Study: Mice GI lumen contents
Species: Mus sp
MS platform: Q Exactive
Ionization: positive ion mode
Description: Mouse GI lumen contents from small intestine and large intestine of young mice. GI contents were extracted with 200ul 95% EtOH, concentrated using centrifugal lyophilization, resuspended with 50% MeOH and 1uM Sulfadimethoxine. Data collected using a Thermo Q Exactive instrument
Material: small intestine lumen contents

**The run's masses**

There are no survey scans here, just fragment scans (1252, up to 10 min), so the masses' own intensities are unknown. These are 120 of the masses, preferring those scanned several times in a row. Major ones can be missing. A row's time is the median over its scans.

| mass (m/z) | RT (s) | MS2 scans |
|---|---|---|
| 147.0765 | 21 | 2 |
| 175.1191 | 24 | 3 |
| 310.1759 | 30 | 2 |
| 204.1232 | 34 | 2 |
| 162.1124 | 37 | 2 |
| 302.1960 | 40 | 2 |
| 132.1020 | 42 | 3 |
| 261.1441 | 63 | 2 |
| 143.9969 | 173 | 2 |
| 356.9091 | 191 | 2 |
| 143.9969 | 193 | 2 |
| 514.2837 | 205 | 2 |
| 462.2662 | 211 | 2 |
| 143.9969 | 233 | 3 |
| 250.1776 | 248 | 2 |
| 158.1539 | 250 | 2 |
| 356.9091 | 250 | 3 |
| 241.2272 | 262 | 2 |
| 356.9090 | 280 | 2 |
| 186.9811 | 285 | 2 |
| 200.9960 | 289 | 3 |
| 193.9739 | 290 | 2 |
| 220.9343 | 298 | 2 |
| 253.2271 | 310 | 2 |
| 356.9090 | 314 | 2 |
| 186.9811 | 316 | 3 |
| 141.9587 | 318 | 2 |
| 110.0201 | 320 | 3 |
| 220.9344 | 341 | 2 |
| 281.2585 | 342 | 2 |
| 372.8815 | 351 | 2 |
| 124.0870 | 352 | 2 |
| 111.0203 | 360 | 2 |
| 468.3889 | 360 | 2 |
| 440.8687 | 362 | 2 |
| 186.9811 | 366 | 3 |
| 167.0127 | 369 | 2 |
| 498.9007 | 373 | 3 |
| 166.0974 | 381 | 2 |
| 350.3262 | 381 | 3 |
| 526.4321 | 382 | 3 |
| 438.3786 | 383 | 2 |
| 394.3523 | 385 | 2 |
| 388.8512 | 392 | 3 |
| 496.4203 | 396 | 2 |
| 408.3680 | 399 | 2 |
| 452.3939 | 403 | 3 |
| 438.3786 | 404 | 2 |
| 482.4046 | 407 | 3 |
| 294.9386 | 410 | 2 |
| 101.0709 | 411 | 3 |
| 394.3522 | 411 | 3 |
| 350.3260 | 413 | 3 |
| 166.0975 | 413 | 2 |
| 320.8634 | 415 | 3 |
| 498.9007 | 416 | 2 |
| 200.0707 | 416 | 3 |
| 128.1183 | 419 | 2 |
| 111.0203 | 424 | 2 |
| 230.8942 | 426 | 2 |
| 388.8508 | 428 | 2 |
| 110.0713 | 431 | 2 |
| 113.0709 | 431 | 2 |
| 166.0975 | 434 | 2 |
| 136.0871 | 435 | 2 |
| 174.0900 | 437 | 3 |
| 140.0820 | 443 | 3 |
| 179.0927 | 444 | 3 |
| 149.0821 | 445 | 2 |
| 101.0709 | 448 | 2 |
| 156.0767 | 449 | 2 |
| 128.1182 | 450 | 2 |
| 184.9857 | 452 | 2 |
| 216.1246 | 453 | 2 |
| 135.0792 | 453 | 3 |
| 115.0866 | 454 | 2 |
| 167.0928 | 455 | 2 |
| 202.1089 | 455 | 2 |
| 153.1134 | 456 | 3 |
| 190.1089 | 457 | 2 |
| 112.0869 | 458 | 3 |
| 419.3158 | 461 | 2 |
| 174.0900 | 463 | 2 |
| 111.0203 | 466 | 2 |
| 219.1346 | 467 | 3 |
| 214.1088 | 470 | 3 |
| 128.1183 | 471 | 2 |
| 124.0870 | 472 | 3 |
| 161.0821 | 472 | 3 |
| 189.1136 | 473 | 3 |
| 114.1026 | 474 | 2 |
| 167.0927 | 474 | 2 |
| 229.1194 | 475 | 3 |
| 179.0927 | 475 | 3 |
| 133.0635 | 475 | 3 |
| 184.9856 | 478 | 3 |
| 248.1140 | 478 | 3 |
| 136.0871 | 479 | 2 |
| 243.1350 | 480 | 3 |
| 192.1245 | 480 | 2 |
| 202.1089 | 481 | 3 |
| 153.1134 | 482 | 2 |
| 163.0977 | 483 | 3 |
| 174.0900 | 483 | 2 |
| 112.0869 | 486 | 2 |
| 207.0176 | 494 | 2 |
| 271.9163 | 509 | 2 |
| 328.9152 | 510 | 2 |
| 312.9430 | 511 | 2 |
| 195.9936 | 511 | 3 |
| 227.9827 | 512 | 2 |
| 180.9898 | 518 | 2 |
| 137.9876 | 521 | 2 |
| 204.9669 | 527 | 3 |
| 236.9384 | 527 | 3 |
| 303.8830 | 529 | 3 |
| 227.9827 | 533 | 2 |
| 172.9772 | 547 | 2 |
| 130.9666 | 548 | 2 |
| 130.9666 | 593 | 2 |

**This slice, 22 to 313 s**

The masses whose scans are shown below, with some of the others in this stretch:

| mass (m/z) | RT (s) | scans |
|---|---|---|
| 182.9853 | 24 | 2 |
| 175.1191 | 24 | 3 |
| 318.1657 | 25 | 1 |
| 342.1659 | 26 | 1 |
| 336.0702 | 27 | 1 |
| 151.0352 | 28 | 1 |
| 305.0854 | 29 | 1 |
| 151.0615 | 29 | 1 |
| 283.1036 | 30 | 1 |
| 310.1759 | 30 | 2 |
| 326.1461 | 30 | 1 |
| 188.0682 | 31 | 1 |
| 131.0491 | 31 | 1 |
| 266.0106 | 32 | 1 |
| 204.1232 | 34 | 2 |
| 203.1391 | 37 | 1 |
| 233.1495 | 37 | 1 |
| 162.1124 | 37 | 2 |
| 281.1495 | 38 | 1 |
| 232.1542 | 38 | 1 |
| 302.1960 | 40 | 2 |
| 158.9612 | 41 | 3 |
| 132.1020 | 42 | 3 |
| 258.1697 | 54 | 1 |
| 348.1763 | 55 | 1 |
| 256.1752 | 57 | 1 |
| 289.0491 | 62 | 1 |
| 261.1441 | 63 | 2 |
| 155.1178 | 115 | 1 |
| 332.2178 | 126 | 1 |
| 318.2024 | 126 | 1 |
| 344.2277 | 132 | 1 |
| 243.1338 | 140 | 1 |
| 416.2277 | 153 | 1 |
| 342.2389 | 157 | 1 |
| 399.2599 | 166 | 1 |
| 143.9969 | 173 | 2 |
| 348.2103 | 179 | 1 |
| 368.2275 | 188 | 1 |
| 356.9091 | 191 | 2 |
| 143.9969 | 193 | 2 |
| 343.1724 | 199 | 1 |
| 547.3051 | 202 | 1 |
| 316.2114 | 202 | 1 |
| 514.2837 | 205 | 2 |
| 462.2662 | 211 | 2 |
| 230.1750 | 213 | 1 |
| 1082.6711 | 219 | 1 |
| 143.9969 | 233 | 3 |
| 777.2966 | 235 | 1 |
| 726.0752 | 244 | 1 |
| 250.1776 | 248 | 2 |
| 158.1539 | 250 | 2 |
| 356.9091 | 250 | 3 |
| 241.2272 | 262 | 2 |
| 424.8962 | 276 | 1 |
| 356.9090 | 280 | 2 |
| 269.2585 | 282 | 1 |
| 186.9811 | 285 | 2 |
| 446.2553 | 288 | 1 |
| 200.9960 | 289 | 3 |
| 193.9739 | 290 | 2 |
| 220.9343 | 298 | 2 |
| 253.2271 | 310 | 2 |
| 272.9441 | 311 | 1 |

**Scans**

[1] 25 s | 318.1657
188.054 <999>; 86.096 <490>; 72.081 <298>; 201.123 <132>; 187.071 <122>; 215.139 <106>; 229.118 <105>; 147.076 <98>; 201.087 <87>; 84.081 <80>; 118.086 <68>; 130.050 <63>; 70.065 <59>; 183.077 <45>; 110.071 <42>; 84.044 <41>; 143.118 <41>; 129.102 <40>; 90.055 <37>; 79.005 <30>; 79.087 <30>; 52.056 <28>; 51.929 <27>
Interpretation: C13H24N3O6+; most likely C13H23N3O6 as [M+H]+. No structure assigned.
Peaks: m/z 70.065 C4H8N+; m/z 72.081 C4H10N+; m/z 84.044 C4H6NO+; m/z 84.081 C5H10N+; m/z 86.096 C5H12N+; m/z 110.071 C5H8N3+; m/z 118.086 C5H12NO2+; m/z 129.102 C6H13N2O+; m/z 130.050 C5H8NO3+; m/z 143.118 C7H15N2O+; m/z 147.076 C5H11N2O3+; m/z 183.077 C8H11N2O3+; m/z 187.071 C7H11N2O4+; m/z 188.054 C7H10NO5+; m/z 201.087 C8H13N2O4+; m/z 201.123 C9H17N2O3+; m/z 215.139 C10H19N2O3+; m/z 229.118 C10H17N2O4+ loss of C3H7NO2
Chance of each structure for C13H23N3O6 [M+H]+: Ile-Asp-Ala, CCC(C)C(N)C(=O)NC(CC(=O)O)C(=O)NC(C)C(=O)O (10%); Leu-Asp-Ala, CC(C)CC(N)C(=O)NC(CC(=O)O)C(=O)NC(C)C(=O)O (9%); Ile-Gly-Glu, CCC(C)C(N)C(=O)NCC(=O)NC(CCC(=O)O)C(=O)O (6%); Ile-Glu-Gly, CCC(C)C(N)C(=O)NC(CCC(=O)O)C(=O)NCC(=O)O (5%); not listed (70%)

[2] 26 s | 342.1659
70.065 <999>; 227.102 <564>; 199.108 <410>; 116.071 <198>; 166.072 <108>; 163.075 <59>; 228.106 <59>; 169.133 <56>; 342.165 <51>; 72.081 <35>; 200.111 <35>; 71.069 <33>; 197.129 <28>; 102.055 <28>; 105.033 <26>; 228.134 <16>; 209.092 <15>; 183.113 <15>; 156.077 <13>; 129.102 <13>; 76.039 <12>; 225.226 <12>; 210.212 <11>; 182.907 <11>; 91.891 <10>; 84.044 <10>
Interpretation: Likely Pro-Glu-Pro, O=C(O)CCC(NC(=O)C1CCCN1)C(=O)N1CCCC1C(=O)O or a close isomer (C15H23N3O6, [M+H]+). Class: Polypeptides.
Peaks: m/z 70.065 C4H8N+; m/z 116.071 C5H10NO2+; m/z 163.075 C10H11O2+; m/z 169.133 C9H17N2O+; m/z 199.108 C9H15N2O3+; m/z 227.102 C10H15N2O4+; m/z 342.165 C15H24N3O6+ precursor

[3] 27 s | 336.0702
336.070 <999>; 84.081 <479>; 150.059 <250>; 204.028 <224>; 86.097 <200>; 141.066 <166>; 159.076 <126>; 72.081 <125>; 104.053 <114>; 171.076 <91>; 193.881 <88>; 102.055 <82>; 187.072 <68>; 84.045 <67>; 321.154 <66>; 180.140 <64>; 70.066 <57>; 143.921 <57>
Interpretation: Precursor loses C5H8O4 to 204.028. By mass alone: 171.076 C7H11N2O3+, 159.076 C6H11N2O3+, 141.066 C6H9N2O2+, 102.055 C4H8NO2+, 86.097 C5H12N+, 84.081 C5H10N+, 84.045 C4H6NO+, 72.081 C4H10N+, 70.066 C4H8N+. Tentative formulas, best first: C9H15N5O7P+ 0.36. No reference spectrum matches.

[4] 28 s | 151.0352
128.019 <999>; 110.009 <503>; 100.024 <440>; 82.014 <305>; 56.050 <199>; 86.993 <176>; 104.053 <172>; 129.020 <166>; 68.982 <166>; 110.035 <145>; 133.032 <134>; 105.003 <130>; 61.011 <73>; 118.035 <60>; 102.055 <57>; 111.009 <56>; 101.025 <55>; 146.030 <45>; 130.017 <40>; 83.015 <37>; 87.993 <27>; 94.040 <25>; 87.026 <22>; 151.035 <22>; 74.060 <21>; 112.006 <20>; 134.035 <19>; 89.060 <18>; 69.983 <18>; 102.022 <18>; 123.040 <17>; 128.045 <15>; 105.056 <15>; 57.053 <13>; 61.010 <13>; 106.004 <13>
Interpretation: Likely magnesium adduct ion: MgC5H7N2O2+. This scan alone may not settle the call.

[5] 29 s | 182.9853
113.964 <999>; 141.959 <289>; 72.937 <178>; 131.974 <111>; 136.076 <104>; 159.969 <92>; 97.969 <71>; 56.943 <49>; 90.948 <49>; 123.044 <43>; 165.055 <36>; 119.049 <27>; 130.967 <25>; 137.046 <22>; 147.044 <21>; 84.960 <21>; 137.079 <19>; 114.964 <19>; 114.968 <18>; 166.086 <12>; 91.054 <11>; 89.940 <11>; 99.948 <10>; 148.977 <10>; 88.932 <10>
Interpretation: Reads as inorganic or metal-containing ion.

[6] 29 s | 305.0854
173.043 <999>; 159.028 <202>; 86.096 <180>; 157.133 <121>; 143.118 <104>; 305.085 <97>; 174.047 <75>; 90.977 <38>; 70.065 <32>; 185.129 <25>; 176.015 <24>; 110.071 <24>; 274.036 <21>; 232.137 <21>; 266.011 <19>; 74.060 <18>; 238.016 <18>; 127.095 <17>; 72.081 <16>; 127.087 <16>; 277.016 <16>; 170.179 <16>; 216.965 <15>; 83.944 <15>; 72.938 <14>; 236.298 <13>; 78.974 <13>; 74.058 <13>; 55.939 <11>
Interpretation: C11H14N4NaO5+; most likely C11H14N4O5 as [M+Na]+. No structure assigned.
Peaks: m/z 86.096 C5H12N+; m/z 159.028 C5H4N4NaO+; m/z 173.043 C6H6N4NaO+; m/z 305.085 C11H14N4NaO5+ precursor
Chance of each structure for C11H14N4O5 [M+Na]+: 1-Methylinosine, Cn1cnc2c(ncn2C2OC(CO)C(O)C2O)c1=O (11%); 6-O-methylinosine, COc1ncnc2c1ncn2C1OC(CO)C(O)C1O (5%); not listed (84%)

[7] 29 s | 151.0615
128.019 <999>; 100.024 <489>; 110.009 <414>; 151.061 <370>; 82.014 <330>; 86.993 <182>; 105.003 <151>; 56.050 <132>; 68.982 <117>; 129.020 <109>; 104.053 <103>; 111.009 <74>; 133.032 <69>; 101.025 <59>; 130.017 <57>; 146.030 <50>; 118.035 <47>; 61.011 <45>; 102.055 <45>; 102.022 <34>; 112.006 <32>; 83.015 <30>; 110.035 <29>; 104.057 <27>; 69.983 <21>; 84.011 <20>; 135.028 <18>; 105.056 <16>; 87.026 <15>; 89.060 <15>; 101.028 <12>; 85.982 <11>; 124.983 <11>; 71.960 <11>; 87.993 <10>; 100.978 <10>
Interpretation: Composition C5H12NO2S+; not identified further. What was isolated is the M+1 isotope of that ion.

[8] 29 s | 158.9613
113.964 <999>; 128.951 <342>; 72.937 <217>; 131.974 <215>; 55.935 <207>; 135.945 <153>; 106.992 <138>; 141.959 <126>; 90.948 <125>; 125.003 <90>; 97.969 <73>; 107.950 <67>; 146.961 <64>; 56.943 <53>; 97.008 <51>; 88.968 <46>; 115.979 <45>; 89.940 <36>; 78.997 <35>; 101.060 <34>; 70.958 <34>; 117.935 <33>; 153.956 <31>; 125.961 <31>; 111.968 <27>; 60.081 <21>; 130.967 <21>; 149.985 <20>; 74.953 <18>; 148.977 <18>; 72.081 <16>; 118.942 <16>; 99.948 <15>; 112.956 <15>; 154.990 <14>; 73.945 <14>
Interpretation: Reads as inorganic or metal-containing ion.

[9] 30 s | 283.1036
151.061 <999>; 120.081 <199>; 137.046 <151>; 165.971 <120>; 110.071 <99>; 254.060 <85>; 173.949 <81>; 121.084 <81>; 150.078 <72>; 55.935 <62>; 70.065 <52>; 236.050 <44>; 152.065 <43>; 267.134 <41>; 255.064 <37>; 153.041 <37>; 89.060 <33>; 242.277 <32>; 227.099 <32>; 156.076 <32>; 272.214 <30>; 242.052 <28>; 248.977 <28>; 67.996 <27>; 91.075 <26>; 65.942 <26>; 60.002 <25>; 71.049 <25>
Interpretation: Comes out with scan 6, and together they fit one molecule, C11H14N4O5, as [M+Na]+ there and [M+H]+ here. That would make the ion C11H15N4O5+.
Peaks: m/z 70.065 C4H8N+; m/z 110.071 C5H8N3+; m/z 120.081 C8H10N+; m/z 137.046 C5H5N4O+; m/z 151.061 C6H7N4O+
Chance of each structure for C11H14N4O5 [M+H]+: 6-O-methylinosine, COc1ncnc2c1ncn2C1OC(CO)C(O)C1O (7%); 1-Methylinosine, Cn1cnc2c(ncn2C2OC(CO)C(O)C2O)c1=O (6%); not listed (87%)

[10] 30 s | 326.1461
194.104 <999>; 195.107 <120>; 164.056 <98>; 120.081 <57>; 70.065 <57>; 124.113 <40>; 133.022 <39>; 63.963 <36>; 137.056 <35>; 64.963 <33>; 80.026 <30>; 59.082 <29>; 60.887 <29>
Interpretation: Precursor loses C5H8O4 to 194.104. By mass alone: 164.056 C6H6N5O+, 120.081 C8H10N+, 70.065 C4H8N+. Tentative formulas, best first: C13H20N5O5+ 0.28. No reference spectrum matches.

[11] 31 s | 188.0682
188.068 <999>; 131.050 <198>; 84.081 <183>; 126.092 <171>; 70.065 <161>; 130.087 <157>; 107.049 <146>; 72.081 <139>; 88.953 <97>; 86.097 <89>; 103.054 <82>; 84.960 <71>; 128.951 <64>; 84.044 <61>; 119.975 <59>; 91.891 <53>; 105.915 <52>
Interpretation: Tentative composition C9H11NNaO2+. Possibly formed in the source.

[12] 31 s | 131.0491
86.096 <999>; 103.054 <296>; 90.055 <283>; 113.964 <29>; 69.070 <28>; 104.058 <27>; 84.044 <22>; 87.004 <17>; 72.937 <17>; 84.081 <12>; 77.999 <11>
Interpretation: Precursor loses CO to 103.054. By mass alone: 103.054 C8H7+. No confident formula. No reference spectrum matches.

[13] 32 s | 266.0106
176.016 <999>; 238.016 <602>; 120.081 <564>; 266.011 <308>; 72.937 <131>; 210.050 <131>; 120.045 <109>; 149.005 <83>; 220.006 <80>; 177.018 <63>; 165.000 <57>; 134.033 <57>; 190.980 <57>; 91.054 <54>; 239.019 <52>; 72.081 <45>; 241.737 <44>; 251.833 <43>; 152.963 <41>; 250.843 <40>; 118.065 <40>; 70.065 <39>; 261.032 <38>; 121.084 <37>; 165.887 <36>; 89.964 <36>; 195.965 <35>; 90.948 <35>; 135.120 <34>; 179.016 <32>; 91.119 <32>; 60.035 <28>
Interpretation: Likely iron adduct ion: FeC10H12NO4+. This scan alone may not settle the call.

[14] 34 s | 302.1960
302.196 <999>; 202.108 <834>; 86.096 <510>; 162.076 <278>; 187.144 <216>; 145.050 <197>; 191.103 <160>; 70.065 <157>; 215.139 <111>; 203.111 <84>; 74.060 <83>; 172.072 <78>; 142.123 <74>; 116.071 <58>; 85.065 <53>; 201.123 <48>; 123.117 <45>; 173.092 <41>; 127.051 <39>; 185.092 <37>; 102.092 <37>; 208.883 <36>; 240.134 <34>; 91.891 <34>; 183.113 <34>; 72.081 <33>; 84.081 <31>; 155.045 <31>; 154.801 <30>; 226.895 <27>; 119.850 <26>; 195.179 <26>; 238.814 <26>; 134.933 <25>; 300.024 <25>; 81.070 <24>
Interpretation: Tentative composition C15H28NO5+.
Peaks: m/z 70.065 C4H8N+; m/z 74.060 C3H8NO+; m/z 85.065 C5H9O+; m/z 86.096 C5H12N+; m/z 102.092 C5H12NO+; m/z 116.071 C5H10NO2+; m/z 123.117 C9H15+; m/z 142.123 C8H16NO+; m/z 145.050 C6H9O4+; m/z 162.076 C6H12NO4+; m/z 202.108 C9H16NO4+; m/z 302.196 C15H28NO5+ precursor
Chance of each structure for C15H27NO5 [M+H]+: CC1(C)CC(O)CC(C)(C)N1CCOC(=O)CCC(=O)O (20%); CC1(C)CC(O)CC(C)(C)N1C(CCCC(=O)O)C(=O)O (in silico) (9%); CC1(C)CC(O)CC(C)(C)N1CCOC(=O)CCOC=O (4%); not listed (67%)

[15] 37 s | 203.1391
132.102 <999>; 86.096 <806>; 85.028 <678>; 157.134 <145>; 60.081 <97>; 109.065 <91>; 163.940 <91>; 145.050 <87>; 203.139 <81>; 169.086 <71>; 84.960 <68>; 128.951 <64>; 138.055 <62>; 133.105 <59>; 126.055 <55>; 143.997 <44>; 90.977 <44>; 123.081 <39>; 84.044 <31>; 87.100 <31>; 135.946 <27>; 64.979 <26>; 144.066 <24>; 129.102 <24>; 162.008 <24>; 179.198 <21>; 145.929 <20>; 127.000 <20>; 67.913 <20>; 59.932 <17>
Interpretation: Tentatively Ala-Leu, CC(C)CC(NC(=O)C(C)N)C(=O)O or a related isomer (C9H18N2O3, [M+H]+). Class: Carboxylic acids and derivatives.
Peaks: m/z 60.081 C3H10N+; m/z 85.028 C4H5O2+; m/z 86.096 C5H12N+; m/z 109.065 C7H9O+; m/z 126.055 C6H8NO2+; m/z 132.102 C6H14NO2+ loss of C3H5NO; m/z 157.134 C8H17N2O+ loss of CH2O2; m/z 203.139 C9H19N2O3+ precursor

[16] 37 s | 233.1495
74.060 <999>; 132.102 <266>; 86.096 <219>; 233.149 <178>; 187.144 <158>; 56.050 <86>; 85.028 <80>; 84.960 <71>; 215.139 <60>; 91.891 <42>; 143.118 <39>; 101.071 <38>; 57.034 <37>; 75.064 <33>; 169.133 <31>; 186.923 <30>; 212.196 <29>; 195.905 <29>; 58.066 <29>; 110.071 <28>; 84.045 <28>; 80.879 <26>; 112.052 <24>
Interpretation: C10H21N2O4+; most likely C10H20N2O4 as [M+H]+. No structure assigned. Class: Carboxylic acids and derivatives.
Peaks: m/z 56.050 C3H6N+; m/z 74.060 C3H8NO+; m/z 85.028 C4H5O2+; m/z 86.096 C5H12N+; m/z 132.102 C6H14NO2+; m/z 187.144 C9H19N2O2+ loss of CH2O2; m/z 215.139 C10H19N2O3+ loss of H2O; m/z 233.149 C10H21N2O4+ precursor

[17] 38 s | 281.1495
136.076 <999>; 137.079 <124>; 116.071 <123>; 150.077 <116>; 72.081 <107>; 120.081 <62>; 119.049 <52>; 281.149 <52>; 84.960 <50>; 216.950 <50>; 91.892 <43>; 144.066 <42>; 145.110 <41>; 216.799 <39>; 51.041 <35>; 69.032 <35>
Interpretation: Tentatively Tyrosyl-Valine, CC(C)C(NC(=O)C(N)Cc1ccc(O)cc1)C(=O)O or a related isomer (C14H20N2O4, [M+H]+). Class: Carboxylic acids and derivatives.
Peaks: m/z 72.081 C4H10N+; m/z 116.071 C5H10NO2+; m/z 119.049 C8H7O+; m/z 120.081 C8H10N+; m/z 136.076 C8H10NO+; m/z 144.066 C6H10NO3+; m/z 281.149 C14H21N2O4+ precursor
Chance of each structure for C14H20N2O4 [M+H]+: Tyrosyl-Valine, CC(C)C(NC(=O)C(N)Cc1ccc(O)cc1)C(=O)O (17%); not listed (83%)

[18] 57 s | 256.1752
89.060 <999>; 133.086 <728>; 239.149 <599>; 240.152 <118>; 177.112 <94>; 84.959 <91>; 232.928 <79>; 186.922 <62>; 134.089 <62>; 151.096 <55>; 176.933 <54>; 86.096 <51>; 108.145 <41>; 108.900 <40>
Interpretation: Likely pentaethylene glycol, OCCOCCOCCOCCOCCO (C10H22O6, [M+NH4]+). Class: Organooxygen compounds.
Peaks: m/z 89.060 C4H9O2+; m/z 133.086 C6H13O3+; m/z 151.096 C6H15O4+; m/z 177.112 C8H17O4+; m/z 239.149 C10H23O6+ loss of NH3
Chance of each structure for C10H22O6 [M+NH4]+: pentaethylene glycol, OCCOCCOCCOCCOCCO (89%); not listed (11%)

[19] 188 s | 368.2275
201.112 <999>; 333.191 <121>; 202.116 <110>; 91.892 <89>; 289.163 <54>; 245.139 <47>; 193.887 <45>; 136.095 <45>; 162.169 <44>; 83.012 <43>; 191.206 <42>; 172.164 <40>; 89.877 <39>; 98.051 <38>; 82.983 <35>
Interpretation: Precursor loses H2O + NH3 to 333.191. Tentative formulas, best first: C16H34NO8+ 0.52. The first would be C16H30O8 as [M+NH4]+. If C16H34NO8+: fragments: 333.191 C16H29O7+, 289.163 C14H25O6+, 201.112 C10H17O4+, 83.012 C4H3O2+. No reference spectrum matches.

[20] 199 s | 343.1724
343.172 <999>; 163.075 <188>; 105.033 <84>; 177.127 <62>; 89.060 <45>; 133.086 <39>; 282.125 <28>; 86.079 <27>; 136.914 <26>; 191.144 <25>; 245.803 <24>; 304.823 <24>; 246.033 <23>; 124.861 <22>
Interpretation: By mass alone: 133.086 C6H13O3+, 89.060 C4H9O2+. Tentative formulas, best first: C15H28NaO7+ 0.30. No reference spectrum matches.

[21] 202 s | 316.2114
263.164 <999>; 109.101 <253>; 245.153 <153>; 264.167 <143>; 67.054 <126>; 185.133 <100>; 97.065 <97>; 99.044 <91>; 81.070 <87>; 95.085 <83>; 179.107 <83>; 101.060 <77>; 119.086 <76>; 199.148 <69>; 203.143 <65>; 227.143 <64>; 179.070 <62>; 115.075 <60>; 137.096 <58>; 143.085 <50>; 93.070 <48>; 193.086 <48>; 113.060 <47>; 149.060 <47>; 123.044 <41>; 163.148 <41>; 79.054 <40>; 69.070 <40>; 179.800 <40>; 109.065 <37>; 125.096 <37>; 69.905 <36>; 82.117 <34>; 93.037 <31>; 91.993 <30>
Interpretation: Tentative composition C16H30NO5+.
Peaks: m/z 67.054 C5H7+; m/z 69.070 C5H9+; m/z 79.054 C6H7+; m/z 81.070 C6H9+; m/z 93.070 C7H9+; m/z 95.085 C7H11+; m/z 97.065 C6H9O+; m/z 99.044 C5H7O2+; m/z 101.060 C5H9O2+; m/z 109.101 C8H13+; m/z 113.060 C6H9O2+; m/z 115.075 C6H11O2+; m/z 119.086 C9H11+; m/z 123.044 C7H7O2+; m/z 137.096 C9H13O+; m/z 143.085 C11H11+; m/z 149.060 C9H9O2+; m/z 163.148 C12H19+; m/z 185.133 C14H17+; m/z 199.148 C15H19+; m/z 203.143 C14H19O+; m/z 227.143 C16H19O+; m/z 245.153 C16H21O2+; m/z 263.164 C16H23O3+ loss of 2 H2O + NH3

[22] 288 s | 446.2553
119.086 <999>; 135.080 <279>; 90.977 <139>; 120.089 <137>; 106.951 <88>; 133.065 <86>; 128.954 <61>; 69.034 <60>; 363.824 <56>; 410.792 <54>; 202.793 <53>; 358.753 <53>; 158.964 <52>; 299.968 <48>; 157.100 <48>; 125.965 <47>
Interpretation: Tentative composition C25H36NO6+. This scan alone may not settle the call.
Peaks: m/z 69.034 C4H5O+; m/z 119.086 C9H11+; m/z 133.065 C9H9O+; m/z 135.080 C9H11O+; m/z 157.100 C12H13+
Chance of each structure for C25H32O6 [M+NH4]+: Cc1ccc(C2OC(C(O)CO)C3OC(c4ccc(C)c(C)c4)OC(C)C3O2)cc1C (8%); Cc1ccc(C2OC3COC(c4ccc(C(C)C)cc4)OC3C(C(O)CO)O2)cc1C (6%); Cc1ccc(C2OCC3OC(c4ccc(C(C)C)cc4)OC(C(O)CO)C3O2)cc1C (3%); not listed (83%)

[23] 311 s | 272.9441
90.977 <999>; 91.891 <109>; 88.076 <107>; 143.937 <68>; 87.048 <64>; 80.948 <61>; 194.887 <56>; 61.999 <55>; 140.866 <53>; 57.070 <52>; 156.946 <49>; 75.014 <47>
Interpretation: Reads as inorganic or metal-containing ion.

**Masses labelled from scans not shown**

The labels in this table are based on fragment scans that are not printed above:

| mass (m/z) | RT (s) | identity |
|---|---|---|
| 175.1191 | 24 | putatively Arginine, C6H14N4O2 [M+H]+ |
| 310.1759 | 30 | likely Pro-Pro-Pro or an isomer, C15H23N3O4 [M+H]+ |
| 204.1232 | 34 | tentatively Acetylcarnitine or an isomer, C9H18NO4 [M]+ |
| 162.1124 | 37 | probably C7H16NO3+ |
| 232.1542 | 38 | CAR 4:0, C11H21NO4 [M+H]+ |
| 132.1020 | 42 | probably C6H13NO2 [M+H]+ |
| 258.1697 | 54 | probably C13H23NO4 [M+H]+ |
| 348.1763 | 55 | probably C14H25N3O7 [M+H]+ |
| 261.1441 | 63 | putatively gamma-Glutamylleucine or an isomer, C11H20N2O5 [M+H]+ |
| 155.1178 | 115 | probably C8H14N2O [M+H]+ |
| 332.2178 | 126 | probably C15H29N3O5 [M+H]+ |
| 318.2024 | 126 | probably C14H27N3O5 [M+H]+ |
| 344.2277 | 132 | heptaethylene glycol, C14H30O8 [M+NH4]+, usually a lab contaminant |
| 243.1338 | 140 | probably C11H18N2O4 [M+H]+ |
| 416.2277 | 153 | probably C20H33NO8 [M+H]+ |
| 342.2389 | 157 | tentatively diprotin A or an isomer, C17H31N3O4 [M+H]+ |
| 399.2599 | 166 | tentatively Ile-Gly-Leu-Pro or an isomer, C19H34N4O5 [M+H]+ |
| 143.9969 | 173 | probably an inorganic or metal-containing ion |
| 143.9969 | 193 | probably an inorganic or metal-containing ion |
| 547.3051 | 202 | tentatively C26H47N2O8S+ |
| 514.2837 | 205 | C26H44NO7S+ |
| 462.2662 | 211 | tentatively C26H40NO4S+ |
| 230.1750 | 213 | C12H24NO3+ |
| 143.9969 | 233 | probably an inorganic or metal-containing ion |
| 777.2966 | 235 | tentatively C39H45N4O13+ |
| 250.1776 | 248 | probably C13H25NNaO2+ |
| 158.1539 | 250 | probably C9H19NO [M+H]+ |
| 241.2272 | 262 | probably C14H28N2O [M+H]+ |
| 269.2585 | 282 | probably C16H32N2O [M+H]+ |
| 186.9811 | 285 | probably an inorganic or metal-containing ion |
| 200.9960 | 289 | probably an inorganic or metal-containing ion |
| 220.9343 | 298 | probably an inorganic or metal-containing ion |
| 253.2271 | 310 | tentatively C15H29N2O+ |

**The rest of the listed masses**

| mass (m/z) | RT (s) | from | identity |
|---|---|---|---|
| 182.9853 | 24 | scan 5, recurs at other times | probably an inorganic or metal-containing ion (perhaps background, or a peak's tail) |
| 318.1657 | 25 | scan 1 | probably C13H23N3O6 [M+H]+ |
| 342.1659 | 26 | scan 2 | likely Pro-Glu-Pro or an isomer, C15H23N3O6 [M+H]+ |
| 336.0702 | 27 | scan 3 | no label |
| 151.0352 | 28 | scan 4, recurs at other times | probably a magnesium adduct ion (perhaps background, or a peak's tail) |
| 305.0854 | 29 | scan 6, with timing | probably [M+Na]+ of the molecule that gives 283.1036 (C11H14N4O5) |
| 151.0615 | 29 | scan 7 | perhaps an isotope peak of C5H12NO2S+ |
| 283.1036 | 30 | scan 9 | probably C11H14N4O5 [M+H]+ |
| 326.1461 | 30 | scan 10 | no label |
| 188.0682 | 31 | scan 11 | tentatively C9H11NNaO2+ |
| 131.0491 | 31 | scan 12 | no label |
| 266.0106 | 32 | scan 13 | probably an iron adduct ion |
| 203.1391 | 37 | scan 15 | tentatively Ala-Leu or an isomer, C9H18N2O3 [M+H]+ |
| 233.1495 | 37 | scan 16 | probably C10H20N2O4 [M+H]+ |
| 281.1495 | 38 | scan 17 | tentatively Tyrosyl-Valine or an isomer, C14H20N2O4 [M+H]+ |
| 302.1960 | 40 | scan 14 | tentatively C15H28NO5+ |
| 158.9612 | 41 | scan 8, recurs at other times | probably an inorganic or metal-containing ion (perhaps background, or a peak's tail) |
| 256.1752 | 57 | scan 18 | likely pentaethylene glycol, C10H22O6 [M+NH4]+, usually a lab contaminant |
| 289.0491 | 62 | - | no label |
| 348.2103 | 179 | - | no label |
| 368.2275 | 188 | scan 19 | no label |
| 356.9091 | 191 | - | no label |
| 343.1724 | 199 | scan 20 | no label |
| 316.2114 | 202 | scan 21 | tentatively C16H30NO5+ |
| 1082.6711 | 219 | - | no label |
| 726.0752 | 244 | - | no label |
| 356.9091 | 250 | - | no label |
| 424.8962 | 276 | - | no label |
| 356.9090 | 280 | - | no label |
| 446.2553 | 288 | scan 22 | tentatively C25H36NO6+ |
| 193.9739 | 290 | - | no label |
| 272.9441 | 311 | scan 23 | probably an inorganic or metal-containing ion |

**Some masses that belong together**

- At 30 s, 2 masses probably come from one molecule, C11H14N4O5: 283.1036 [M+H]+ and 305.0854 [M+Na]+.